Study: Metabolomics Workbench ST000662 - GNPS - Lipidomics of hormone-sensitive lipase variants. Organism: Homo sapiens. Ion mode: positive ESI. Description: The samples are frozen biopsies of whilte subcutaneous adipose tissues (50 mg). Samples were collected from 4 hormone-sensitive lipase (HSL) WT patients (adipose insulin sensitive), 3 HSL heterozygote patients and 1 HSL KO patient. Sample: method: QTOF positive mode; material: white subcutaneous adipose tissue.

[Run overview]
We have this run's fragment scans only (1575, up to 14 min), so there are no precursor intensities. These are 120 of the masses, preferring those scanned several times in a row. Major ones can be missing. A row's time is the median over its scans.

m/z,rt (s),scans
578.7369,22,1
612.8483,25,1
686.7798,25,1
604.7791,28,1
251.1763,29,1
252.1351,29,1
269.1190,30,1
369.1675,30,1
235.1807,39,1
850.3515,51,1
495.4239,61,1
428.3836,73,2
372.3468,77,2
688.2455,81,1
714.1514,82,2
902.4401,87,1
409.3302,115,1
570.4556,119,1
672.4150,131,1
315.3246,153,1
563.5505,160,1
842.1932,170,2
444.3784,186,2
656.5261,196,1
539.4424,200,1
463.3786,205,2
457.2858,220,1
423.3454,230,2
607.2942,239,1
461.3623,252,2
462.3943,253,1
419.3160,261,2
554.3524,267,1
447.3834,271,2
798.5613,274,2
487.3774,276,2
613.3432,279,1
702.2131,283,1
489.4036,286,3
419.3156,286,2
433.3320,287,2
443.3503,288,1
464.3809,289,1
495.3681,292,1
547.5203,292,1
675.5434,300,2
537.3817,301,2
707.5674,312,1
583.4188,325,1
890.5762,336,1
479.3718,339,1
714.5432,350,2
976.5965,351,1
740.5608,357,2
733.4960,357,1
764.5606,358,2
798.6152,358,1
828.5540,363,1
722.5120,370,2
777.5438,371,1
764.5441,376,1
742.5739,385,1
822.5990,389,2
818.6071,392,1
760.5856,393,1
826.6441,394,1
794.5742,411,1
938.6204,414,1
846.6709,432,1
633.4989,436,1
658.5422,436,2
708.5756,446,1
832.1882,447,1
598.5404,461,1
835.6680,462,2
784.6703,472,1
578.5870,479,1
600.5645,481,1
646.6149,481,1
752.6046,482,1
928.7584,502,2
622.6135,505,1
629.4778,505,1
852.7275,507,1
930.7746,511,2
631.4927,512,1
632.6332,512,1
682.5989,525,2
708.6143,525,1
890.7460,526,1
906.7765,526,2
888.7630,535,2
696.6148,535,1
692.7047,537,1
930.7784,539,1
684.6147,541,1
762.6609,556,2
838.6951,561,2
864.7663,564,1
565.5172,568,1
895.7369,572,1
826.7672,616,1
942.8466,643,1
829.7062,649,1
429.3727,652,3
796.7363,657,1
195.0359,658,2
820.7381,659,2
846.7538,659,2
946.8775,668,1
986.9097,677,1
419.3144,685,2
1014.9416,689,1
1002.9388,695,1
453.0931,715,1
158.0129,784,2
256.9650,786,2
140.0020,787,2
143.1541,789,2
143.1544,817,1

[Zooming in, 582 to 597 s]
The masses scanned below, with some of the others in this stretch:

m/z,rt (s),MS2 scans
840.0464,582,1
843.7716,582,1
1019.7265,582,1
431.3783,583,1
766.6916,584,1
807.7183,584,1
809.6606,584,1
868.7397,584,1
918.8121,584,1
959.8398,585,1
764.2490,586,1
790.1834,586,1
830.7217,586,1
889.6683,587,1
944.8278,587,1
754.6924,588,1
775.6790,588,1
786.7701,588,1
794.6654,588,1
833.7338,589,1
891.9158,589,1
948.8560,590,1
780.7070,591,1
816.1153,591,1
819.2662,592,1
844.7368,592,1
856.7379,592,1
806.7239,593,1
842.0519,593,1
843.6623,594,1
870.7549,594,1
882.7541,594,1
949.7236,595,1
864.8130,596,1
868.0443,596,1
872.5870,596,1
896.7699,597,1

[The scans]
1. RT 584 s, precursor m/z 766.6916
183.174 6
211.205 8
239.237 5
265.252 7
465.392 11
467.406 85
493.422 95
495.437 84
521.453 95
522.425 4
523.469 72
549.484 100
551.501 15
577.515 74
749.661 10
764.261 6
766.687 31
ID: triacylglycerol; TG 44:1; C47H88O6; [M+NH4]+.
Peak formulas, by exact mass: 183.174 = C12H23O+; 211.205 = C14H27O+; 239.237 = C16H31O+; 265.252 = C18H33O+; 465.392 = C29H53O4+; 551.501 = C35H67O4+; 749.661 = C47H89O6+ loss of NH3; 766.687 = C47H92NO6+ (precursor)

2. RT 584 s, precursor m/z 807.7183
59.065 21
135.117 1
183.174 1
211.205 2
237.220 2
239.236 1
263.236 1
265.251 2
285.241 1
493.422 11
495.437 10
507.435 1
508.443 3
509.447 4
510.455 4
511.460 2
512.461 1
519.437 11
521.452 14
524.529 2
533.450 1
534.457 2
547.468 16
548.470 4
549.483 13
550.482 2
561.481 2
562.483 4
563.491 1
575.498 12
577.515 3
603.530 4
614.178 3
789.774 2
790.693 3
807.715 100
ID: Tentative composition C49H95N2O6+. This ion alone may not settle the call.
Peak formulas, by exact mass: 135.117 = C10H15+; 183.174 = C12H23O+; 211.205 = C14H27O+; 239.236 = C16H31O+; 263.236 = C18H31O+; 285.241 = C17H33O3+; 493.422 = C26H57N2O6+; 507.435 = C27H59N2O6+; 510.455 = C31H60NO4+; 519.437 = C28H59N2O6+; 521.452 = C28H61N2O6+; 533.450 = C29H61N2O6+; 547.468 = C30H63N2O6+; 549.483 = C30H65N2O6+; 550.482 = C34H64NO4+; 561.481 = C31H65N2O6+; 562.483 = C35H64NO4+; 575.498 = C32H67N2O6+; 577.515 = C32H69N2O6+; 603.530 = C34H71N2O6+; 790.693 = C49H92NO6+ loss of NH3; 807.715 = C49H95N2O6+ (precursor)

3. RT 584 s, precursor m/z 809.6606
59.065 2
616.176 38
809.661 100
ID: Tentative composition C50H90NaO6+. This ion alone may not settle the call.

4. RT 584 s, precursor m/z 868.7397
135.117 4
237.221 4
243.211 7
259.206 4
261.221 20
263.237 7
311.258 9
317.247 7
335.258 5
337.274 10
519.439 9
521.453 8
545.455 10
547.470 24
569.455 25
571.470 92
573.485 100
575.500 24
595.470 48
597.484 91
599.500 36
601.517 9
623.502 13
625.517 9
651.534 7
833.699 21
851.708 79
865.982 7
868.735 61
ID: Lipid: TG 52:6 (C55H94O6, [M+NH4]+). Only the total of carbons and double bonds is known.
Peak formulas, by exact mass: 135.117 = C10H15+; 237.221 = C16H29O+; 243.211 = C18H27+; 259.206 = C18H27O+; 261.221 = C18H29O+; 263.237 = C18H31O+; 311.258 = C19H35O3+; 317.247 = C21H33O2+; 335.258 = C21H35O3+; 337.274 = C21H37O3+; 519.439 = C33H59O4+; 545.455 = C35H61O4+; 547.470 = C35H63O4+; 569.455 = C37H61O4+; 571.470 = C37H63O4+; 573.485 = C37H65O4+; 595.470 = C39H63O4+; 601.517 = C39H69O4+; 623.502 = C41H67O4+; 625.517 = C41H69O4+; 651.534 = C43H71O4+; 833.699 = C55H93O5+ loss of H2O + NH3; 851.708 = C55H95O6+ loss of NH3; 868.735 = C55H98NO6+ (precursor)

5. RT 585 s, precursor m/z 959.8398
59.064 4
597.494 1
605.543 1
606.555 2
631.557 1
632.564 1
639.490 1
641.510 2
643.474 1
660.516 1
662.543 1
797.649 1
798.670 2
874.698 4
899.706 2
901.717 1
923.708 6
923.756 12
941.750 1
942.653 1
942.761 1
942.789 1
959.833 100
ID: Tentative composition C59H111N2O7+. This ion alone may not settle the call.

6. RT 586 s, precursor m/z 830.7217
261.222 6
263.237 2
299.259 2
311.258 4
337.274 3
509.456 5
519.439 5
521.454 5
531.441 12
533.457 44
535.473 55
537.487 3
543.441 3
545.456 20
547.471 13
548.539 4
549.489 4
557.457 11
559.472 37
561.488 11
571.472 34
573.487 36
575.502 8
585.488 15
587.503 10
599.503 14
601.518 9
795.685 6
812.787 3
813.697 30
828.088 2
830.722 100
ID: Level 3: TG 49:4 | C52H92O6 | [M+NH4]+.
Peak formulas, by exact mass: 261.222 = C18H29O+; 263.237 = C18H31O+; 299.259 = C18H35O3+; 311.258 = C19H35O3+; 337.274 = C21H37O3+; 509.456 = C32H61O4+; 519.439 = C33H59O4+; 521.454 = C33H61O4+; 531.441 = C34H59O4+; 533.457 = C34H61O4+; 535.473 = C34H63O4+; 537.487 = C34H65O4+; 543.441 = C35H59O4+; 545.456 = C35H61O4+; 547.471 = C35H63O4+; 548.539 = C36H70NO2+; 549.489 = C35H65O4+; 557.457 = C36H61O4+; 559.472 = C36H63O4+; 561.488 = C36H65O4+; 571.472 = C37H63O4+; 573.487 = C37H65O4+; 575.502 = C37H67O4+; 585.488 = C38H65O4+; 587.503 = C38H67O4+; 599.503 = C39H67O4+; 601.518 = C39H69O4+; 795.685 = C52H91O5+ loss of H2O + NH3; 813.697 = C52H93O6+ loss of NH3; 830.722 = C52H96NO6+ (precursor)

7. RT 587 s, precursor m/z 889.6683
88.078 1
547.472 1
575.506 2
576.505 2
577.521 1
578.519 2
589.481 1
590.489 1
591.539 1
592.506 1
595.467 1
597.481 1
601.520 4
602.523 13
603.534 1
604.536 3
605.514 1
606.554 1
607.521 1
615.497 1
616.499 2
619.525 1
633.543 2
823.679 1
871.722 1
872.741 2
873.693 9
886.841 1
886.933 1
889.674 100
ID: Appears at about the same time as scan 4, and together they fit one molecule, C55H94O6, as [M+NH4]+ there and [M+K]+ here. The ion is then C55H94KO6+.
Peak formulas, by exact mass: 547.472 = C35H63O4+; 575.506 = C37H67O4+; 576.505 = C39H69K+•; 577.521 = C37H69O4+; 578.519 = C39H71K+•; 589.481 = C37H65O5+; 590.489 = C37H66O5+•; 591.539 = C38H71O4+; 597.481 = C41H66K+; 601.520 = C39H69O4+; 602.523 = C41H71K+•; 603.534 = C39H71O4+; 604.536 = C41H73K+•; 605.514 = C38H69O5+; 607.521 = C40H72KO+; 615.497 = C39H67O5+; 616.499 = C41H69KO+•; 619.525 = C41H72KO+; 633.543 = C40H73O5+; 889.674 = C55H94KO6+ (precursor)

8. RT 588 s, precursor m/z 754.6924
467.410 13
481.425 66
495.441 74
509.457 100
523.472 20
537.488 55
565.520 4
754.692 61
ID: Lipid: TG 43:0 (C46H88O6, [M+NH4]+). Only the total of carbons and double bonds is known.
Peak formulas, by exact mass: 467.410 = C29H55O4+; 481.425 = C30H57O4+; 495.441 = C31H59O4+; 509.457 = C32H61O4+; 523.472 = C33H63O4+; 537.488 = C34H65O4+; 565.520 = C36H69O4+ loss of C10H23NO2; 754.692 = C46H92NO6+ (precursor)

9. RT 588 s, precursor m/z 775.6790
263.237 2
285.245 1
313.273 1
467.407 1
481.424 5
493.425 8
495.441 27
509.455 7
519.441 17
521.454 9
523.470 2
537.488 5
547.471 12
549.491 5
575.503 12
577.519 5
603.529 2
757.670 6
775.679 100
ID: Likely formula C49H90O6 ([M+H]+, ion C49H91O6+). Likely class: Glycerolipids.
Peak formulas, by exact mass: 263.237 = C18H31O+; 285.245 = C17H33O3+; 313.273 = C19H37O3+; 481.424 = C30H57O4+; 493.425 = C31H57O4+; 495.441 = C31H59O4+; 509.455 = C32H61O4+; 519.441 = C33H59O4+; 521.454 = C33H61O4+; 523.470 = C33H63O4+; 537.488 = C34H65O4+; 547.471 = C35H63O4+; 549.491 = C35H65O4+; 575.503 = C37H67O4+; 577.519 = C37H69O4+ loss of C12H22O2; 757.670 = C49H89O5+ loss of H2O; 775.679 = C49H91O6+ (precursor)

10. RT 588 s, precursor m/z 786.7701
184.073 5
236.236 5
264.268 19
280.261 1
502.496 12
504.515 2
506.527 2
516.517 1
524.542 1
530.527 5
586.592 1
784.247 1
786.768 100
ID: Tentative composition C52H100NO3+.
Peak formulas, by exact mass: 264.268 = C18H34N+; 502.496 = C34H64NO+; 504.515 = C34H66NO+; 506.527 = C34H68NO+; 516.517 = C35H66NO+; 524.542 = C34H70NO2+; 530.527 = C36H68NO+; 586.592 = C40H76NO+; 786.768 = C52H100NO3+ (precursor)
Chance of each structure for C52H101NO4 [M+H-H2O]+: 14% CCCCCCCCCCCCCC=CC(O)C(COC(=O)CCCCCCCCCCCCCCCCC)NC(=O)CCCCCCCCCCCCCCC; 7% CCCCCCCCCCCCCC=CC(O)C(COC(=O)CCCCCCCCCCCCCCC)NC(=O)CCCCCCCCCCCCCCCCC; 79% other

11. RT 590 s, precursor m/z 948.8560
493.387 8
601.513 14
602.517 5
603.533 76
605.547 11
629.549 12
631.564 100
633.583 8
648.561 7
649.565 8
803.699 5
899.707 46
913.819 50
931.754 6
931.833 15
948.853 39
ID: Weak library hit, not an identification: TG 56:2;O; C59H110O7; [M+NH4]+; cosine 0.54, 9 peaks. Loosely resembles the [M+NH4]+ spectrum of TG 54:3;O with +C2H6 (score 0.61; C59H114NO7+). Precursor loses NH3 to 931.833, H2O + NH3 to 913.819.

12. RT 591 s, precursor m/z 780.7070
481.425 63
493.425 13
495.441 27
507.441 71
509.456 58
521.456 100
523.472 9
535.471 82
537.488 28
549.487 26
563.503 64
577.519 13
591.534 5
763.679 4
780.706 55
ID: [M+NH4]+ of TG 45:1, C48H90O6 (rule-based lipid annotation).
Peak formulas, by exact mass: 481.425 = C30H57O4+; 493.425 = C31H57O4+; 495.441 = C31H59O4+; 507.441 = C32H59O4+; 509.456 = C32H61O4+; 521.456 = C33H61O4+; 523.472 = C33H63O4+; 535.471 = C34H63O4+; 537.488 = C34H65O4+; 549.487 = C35H65O4+; 563.503 = C36H67O4+; 577.519 = C37H69O4+; 591.534 = C38H71O4+ loss of C10H23NO2; 763.679 = C48H91O6+ loss of NH3; 780.706 = C48H94NO6+ (precursor)

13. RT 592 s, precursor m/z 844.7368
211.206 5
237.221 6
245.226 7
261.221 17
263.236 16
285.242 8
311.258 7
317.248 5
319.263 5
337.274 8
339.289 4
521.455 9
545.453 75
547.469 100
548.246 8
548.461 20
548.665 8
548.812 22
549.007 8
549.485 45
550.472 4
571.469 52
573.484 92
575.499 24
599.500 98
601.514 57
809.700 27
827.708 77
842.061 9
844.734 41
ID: Lipid: TG 50:4 (C53H94O6, [M+NH4]+).
Peak formulas, by exact mass: 211.206 = C14H27O+; 237.221 = C16H29O+; 245.226 = C18H29+; 261.221 = C18H29O+; 263.236 = C18H31O+; 285.242 = C17H33O3+; 311.258 = C19H35O3+; 317.248 = C21H33O2+; 319.263 = C21H35O2+; 337.274 = C21H37O3+; 339.289 = C21H39O3+; 521.455 = C33H61O4+; 547.469 = C35H63O4+; 809.700 = C53H93O5+ loss of H2O + NH3; 827.708 = C53H95O6+ loss of NH3; 844.734 = C53H98NO6+ (precursor)

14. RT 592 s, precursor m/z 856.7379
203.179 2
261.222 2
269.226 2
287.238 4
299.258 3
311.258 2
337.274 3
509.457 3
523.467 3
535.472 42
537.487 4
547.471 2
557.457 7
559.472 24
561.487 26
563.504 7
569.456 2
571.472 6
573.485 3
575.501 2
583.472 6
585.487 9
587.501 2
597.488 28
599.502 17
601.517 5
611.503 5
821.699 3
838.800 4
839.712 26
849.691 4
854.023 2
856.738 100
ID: [M+NH4]+ of TG 51:5, C54H94O6 (rule-based lipid annotation).
Peak formulas, by exact mass: 203.179 = C15H23+; 261.222 = C18H29O+; 269.226 = C20H29+; 287.238 = C20H31O+; 299.258 = C18H35O3+; 311.258 = C19H35O3+; 337.274 = C21H37O3+; 509.457 = C32H61O4+; 535.472 = C34H63O4+; 537.487 = C34H65O4+; 547.471 = C35H63O4+; 557.457 = C36H61O4+; 559.472 = C36H63O4+; 561.487 = C36H65O4+; 563.504 = C36H67O4+; 569.456 = C37H61O4+; 571.472 = C37H63O4+; 573.485 = C37H65O4+; 575.501 = C37H67O4+; 583.472 = C38H63O4+; 585.487 = C38H65O4+; 587.501 = C38H67O4+; 597.488 = C39H65O4+; 599.502 = C39H67O4+; 601.517 = C39H69O4+; 611.503 = C40H67O4+; 821.699 = C54H93O5+ loss of H2O + NH3; 839.712 = C54H95O6+ loss of NH3; 856.738 = C54H98NO6+ (precursor)

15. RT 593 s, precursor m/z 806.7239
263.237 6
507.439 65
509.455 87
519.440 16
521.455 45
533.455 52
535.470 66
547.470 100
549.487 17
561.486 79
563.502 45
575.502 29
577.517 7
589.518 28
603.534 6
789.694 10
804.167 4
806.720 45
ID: Lipid: TG 47:2 (C50H92O6, [M+NH4]+).
Peak formulas, by exact mass: 263.237 = C18H31O+; 507.439 = C32H59O4+; 509.455 = C32H61O4+; 519.440 = C33H59O4+; 521.455 = C33H61O4+; 533.455 = C34H61O4+; 535.470 = C34H63O4+; 547.470 = C35H63O4+; 549.487 = C35H65O4+; 561.486 = C36H65O4+; 563.502 = C36H67O4+; 575.502 = C37H67O4+; 577.517 = C37H69O4+; 589.518 = C38H69O4+; 603.534 = C39H71O4+; 789.694 = C50H93O6+ loss of NH3; 806.720 = C50H96NO6+ (precursor)

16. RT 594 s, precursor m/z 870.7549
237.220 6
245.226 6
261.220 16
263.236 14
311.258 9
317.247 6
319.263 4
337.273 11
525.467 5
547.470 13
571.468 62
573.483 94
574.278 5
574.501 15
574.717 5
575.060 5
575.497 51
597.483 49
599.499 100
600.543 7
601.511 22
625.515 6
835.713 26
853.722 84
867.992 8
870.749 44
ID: Formula only (level 4): ion C55H100NO6+; adduct uncertain.
Peak formulas, by exact mass: 237.220 = C16H29O+; 245.226 = C18H29+; 261.220 = C18H29O+; 263.236 = C18H31O+; 311.258 = C19H35O3+; 317.247 = C21H33O2+; 319.263 = C21H35O2+; 337.273 = C21H37O3+; 525.467 = C36H61O2+; 547.470 = C35H63O4+; 574.501 = C33H68NO6+; 601.511 = C38H67NO4+•; 835.713 = C55H95O5+ loss of H2O + NH3; 870.749 = C55H100NO6+ (precursor)

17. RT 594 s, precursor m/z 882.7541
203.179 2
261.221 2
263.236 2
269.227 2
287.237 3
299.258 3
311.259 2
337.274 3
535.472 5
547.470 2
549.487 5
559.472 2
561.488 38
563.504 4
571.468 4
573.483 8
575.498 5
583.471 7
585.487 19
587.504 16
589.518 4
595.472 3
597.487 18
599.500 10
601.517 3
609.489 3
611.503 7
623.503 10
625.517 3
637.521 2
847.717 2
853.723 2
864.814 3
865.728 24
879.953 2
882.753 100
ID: Lipid: TG 53:6 (C56H96O6, [M+NH4]+). Only the total of carbons and double bonds is known.
Peak formulas, by exact mass: 203.179 = C15H23+; 261.221 = C18H29O+; 263.236 = C18H31O+; 269.227 = C20H29+; 287.237 = C20H31O+; 299.258 = C18H35O3+; 311.259 = C19H35O3+; 337.274 = C21H37O3+; 535.472 = C34H63O4+; 547.470 = C35H63O4+; 549.487 = C35H65O4+; 559.472 = C36H63O4+; 561.488 = C36H65O4+; 563.504 = C36H67O4+; 583.471 = C38H63O4+; 585.487 = C38H65O4+; 587.504 = C38H67O4+; 589.518 = C38H69O4+; 595.472 = C39H63O4+; 597.487 = C39H65O4+; 601.517 = C39H69O4+; 609.489 = C40H65O4+; 611.503 = C40H67O4+; 623.503 = C41H67O4+; 625.517 = C41H69O4+; 637.521 = C42H69O4+; 847.717 = C56H95O5+ loss of H2O + NH3; 853.723 = C55H97O6+ loss of CH3N; 865.728 = C56H97O6+ loss of NH3; 882.753 = C56H100NO6+ (precursor)

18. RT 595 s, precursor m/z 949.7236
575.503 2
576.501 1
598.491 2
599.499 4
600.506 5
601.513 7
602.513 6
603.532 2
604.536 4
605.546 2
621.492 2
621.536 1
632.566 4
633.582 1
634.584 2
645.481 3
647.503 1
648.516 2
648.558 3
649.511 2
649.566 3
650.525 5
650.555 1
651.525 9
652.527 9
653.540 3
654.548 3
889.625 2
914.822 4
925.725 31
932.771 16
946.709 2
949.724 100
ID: The ion is C61H98NaO6+. This ion alone may not settle the call.

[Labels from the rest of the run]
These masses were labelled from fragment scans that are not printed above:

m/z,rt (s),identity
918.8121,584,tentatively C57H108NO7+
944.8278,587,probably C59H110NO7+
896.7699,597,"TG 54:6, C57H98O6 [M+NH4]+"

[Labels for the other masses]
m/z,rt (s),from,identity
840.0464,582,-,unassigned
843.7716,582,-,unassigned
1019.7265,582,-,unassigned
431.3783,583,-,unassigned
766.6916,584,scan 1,"TG 44:1, C47H88O6 [M+NH4]+"
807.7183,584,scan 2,tentatively C49H95N2O6+
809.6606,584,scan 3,tentatively C50H90NaO6+
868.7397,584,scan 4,"TG 52:6, C55H94O6 [M+NH4]+"
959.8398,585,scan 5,tentatively C59H111N2O7+
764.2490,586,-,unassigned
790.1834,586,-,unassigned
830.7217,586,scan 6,"TG 49:4, C52H92O6 [M+NH4]+"
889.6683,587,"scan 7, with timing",probably [M+K]+ of the molecule that gives 868.7397 (TG 52:6)
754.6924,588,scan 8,"TG 43:0, C46H88O6 [M+NH4]+"
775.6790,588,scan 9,probably C49H90O6 [M+H]+
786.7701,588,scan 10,tentatively C52H100NO3+
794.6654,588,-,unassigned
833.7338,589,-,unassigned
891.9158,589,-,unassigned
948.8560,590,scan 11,unassigned
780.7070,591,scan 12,"TG 45:1, C48H90O6 [M+NH4]+"
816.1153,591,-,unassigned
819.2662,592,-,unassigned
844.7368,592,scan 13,"TG 50:4, C53H94O6 [M+NH4]+"
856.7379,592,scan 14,"TG 51:5, C54H94O6 [M+NH4]+"
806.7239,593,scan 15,"TG 47:2, C50H92O6 [M+NH4]+"
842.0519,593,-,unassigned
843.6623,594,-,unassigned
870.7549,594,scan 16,C55H100NO6+
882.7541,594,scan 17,"TG 53:6, C56H96O6 [M+NH4]+"
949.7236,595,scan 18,probably C61H98NaO6+
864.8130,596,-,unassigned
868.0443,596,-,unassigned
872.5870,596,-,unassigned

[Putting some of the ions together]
- At 584 s, 2 masses probably come from one molecule, TG 52:6 (C55H94O6): 868.7397 [M+NH4]+ and 889.6683 [M+K]+.